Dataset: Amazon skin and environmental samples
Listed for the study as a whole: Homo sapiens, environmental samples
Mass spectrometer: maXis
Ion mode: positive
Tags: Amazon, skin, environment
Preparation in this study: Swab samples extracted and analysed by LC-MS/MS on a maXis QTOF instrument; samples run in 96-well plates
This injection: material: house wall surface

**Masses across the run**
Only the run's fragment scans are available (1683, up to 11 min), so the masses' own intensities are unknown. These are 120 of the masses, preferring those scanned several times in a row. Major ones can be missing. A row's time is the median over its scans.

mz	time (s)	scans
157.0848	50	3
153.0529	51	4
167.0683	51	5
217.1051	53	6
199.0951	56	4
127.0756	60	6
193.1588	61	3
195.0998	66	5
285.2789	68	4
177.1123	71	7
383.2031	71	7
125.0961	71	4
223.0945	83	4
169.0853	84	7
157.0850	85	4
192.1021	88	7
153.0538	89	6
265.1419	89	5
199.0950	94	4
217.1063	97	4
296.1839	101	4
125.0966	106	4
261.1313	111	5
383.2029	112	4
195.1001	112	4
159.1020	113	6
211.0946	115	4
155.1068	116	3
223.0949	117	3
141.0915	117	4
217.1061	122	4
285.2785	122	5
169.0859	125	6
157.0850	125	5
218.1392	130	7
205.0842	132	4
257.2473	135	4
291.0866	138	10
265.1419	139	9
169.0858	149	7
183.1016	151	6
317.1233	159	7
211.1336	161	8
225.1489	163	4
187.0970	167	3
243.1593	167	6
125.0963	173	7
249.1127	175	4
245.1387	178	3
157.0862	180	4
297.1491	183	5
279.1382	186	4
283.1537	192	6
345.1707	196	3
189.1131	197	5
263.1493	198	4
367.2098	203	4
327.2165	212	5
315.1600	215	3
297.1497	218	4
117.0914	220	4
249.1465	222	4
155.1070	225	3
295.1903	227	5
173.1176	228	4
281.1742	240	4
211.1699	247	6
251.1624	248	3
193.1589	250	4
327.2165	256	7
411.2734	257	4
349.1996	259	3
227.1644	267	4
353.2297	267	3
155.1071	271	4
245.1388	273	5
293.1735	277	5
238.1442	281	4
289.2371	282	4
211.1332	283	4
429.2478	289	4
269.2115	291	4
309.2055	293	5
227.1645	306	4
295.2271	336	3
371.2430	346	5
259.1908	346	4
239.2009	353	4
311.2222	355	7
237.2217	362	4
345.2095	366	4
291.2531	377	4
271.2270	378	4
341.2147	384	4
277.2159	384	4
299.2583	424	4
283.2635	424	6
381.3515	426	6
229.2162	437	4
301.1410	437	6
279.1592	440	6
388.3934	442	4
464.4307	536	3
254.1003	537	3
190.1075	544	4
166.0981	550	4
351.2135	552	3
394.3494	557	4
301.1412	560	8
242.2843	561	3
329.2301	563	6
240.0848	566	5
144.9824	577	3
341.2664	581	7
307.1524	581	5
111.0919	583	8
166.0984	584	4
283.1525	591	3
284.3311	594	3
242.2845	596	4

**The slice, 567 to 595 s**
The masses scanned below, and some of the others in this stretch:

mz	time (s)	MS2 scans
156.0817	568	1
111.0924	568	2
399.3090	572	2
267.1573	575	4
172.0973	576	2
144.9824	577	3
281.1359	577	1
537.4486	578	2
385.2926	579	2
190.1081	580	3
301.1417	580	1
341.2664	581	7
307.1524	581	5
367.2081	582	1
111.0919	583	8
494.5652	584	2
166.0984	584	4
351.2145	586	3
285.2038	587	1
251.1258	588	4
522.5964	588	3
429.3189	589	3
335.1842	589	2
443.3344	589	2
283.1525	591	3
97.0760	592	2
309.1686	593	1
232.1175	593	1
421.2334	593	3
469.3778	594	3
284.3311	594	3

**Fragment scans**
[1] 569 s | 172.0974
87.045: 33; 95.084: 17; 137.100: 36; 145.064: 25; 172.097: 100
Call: Ion formula C8H14NO3+; adduct and structure open. A better scan would help confirm this.

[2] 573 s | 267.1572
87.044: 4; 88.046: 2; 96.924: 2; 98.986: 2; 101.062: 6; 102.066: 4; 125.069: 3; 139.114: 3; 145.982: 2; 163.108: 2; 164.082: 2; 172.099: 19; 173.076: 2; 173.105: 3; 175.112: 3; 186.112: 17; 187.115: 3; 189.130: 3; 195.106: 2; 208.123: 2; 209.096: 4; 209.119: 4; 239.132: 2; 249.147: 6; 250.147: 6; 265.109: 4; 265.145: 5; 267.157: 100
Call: Neutral losses: H2O to 249.147. Small ions: 102.066 C3H8N3O+, 87.044 C4H7O2+. Formula: undetermined. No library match.

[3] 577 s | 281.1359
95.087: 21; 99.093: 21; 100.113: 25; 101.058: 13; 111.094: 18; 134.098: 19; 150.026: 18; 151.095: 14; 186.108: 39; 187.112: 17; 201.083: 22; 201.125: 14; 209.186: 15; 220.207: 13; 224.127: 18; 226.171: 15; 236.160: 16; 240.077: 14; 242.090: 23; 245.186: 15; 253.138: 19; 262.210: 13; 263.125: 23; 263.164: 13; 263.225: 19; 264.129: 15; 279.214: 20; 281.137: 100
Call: Neutral losses: H2O to 263.125. Formula: undetermined. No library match.

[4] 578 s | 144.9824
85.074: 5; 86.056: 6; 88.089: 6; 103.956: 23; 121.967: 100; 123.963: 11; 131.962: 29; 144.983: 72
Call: Likely inorganic or metal-containing ion. Estimated probability 0.80.

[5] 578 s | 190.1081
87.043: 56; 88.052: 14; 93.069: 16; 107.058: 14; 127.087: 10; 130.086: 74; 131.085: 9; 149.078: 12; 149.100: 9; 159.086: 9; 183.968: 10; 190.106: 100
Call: Ion formula C8H16NO4+; adduct and structure open. Estimated probability 0.94.
Annotated peaks: 87.043: C4H7O2+; 130.086: C6H12NO2+; 190.106: C8H16NO4+ precursor

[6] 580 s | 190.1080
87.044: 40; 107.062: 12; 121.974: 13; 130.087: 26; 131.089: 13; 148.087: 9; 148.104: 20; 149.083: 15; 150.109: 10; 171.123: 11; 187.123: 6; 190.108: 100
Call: Best ion formula, uncertain: C8H16NO4+.

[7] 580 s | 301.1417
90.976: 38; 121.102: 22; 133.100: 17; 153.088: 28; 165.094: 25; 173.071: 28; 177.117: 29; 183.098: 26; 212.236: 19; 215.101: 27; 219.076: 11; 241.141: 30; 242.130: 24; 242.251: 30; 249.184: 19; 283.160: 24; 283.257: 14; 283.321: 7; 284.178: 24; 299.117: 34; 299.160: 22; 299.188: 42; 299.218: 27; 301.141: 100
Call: Best ion formula, uncertain: C16H22NaO4+. A better scan would help confirm this.

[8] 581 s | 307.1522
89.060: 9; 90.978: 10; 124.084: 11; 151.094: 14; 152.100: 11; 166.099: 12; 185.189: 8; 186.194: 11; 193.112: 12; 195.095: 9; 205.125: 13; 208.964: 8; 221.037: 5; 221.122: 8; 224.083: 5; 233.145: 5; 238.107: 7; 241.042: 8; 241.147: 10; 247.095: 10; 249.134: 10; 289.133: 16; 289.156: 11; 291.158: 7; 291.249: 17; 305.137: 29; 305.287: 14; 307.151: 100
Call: Best ion formula, uncertain: C15H24NaO5+. A better scan would help confirm this.

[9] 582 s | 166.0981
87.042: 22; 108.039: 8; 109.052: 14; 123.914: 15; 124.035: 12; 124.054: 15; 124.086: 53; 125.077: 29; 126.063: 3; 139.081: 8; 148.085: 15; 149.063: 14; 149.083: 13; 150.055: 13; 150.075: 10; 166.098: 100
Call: Best ion formula, uncertain: C8H12N3O+. A better scan would help confirm this.

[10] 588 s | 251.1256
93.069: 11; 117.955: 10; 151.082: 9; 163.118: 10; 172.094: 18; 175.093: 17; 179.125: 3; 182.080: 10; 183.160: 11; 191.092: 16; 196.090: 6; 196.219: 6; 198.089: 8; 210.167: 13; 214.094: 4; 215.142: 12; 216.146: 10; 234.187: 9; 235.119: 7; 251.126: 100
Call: Best ion formula, uncertain: C12H20NaO4+. A better scan would help confirm this.

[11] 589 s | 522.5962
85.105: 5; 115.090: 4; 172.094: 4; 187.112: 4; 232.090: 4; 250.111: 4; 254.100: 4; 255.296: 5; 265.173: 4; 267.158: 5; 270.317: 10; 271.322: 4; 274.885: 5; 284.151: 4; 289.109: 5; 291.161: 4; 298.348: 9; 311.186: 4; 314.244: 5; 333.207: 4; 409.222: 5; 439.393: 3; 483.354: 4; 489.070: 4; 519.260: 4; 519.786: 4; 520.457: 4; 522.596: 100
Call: Best ion formula, uncertain: C36H76N+.

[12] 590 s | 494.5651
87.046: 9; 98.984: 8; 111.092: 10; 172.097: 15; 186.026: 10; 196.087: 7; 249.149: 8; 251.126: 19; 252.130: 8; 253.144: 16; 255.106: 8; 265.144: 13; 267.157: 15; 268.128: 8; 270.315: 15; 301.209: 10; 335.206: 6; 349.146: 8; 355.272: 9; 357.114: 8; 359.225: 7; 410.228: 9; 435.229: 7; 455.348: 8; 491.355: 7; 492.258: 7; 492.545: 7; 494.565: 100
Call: Best ion formula, uncertain: C34H72N+. A better scan would help confirm this.

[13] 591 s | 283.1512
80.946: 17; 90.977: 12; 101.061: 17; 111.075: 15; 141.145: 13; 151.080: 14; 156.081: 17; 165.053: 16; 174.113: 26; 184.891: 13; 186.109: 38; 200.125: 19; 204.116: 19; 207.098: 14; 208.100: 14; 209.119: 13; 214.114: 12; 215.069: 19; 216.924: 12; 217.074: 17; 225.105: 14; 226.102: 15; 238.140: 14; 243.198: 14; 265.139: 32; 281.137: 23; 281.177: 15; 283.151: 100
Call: Neutral losses: H2O to 265.139. Small ions: 174.113 C8H16NO3+. Formula: undetermined. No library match.

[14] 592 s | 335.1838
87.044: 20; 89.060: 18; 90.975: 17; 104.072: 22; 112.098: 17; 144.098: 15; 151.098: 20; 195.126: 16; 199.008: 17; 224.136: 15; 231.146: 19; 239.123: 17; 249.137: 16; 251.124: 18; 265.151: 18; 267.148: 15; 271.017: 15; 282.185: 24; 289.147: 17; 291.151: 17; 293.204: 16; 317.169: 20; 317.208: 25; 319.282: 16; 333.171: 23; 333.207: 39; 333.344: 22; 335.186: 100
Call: Best ion formula, uncertain: C19H27O5+. The call may need more than this one scan. Some main peaks are unassigned, so the spectrum may be mixed.

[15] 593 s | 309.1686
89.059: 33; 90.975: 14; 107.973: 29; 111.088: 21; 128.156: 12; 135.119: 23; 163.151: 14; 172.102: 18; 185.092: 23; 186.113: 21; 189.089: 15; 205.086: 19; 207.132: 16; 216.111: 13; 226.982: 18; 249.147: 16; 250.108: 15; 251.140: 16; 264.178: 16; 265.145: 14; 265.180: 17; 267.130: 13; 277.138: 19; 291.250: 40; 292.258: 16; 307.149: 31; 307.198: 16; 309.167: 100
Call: Neutral losses: C2H4O2 to 249.147. Small ions: 89.059 C4H9O2+. Often a marker: 89.059 (polyethylene glycol unit); isomers are possible. Formula: undetermined. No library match.

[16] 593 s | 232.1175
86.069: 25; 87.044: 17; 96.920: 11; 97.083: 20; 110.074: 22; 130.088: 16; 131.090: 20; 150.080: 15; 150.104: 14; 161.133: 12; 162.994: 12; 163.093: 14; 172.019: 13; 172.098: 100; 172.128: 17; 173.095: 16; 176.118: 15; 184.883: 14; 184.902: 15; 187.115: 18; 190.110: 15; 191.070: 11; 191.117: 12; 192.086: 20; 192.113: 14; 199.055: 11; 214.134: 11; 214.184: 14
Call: Best ion formula, uncertain: C10H18NO5+. A better scan would help confirm this.

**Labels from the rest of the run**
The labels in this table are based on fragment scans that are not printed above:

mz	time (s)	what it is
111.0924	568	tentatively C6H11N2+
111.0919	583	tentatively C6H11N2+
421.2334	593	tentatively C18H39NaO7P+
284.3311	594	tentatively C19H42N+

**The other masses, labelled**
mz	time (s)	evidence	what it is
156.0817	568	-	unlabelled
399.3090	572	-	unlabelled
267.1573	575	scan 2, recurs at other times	unlabelled (perhaps background, or a peak's tail)
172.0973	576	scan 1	probably C8H14NO3+
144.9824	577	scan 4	probably an inorganic or metal-containing ion
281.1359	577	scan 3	unlabelled
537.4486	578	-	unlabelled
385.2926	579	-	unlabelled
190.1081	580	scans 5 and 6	C8H16NO4+
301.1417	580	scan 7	tentatively C16H22NaO4+
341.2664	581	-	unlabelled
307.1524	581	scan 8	tentatively C15H24NaO5+
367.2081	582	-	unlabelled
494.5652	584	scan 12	tentatively C34H72N+
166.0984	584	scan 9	tentatively C8H12N3O+
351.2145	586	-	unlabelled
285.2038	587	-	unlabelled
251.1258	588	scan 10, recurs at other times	tentatively C12H20NaO4+ (perhaps background, or a peak's tail)
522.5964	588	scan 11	tentatively C36H76N+
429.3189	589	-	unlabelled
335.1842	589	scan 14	tentatively C19H27O5+ (the spectrum may be mixed)
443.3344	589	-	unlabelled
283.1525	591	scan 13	unlabelled
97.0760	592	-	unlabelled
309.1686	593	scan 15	unlabelled
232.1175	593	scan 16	tentatively C10H18NO5+
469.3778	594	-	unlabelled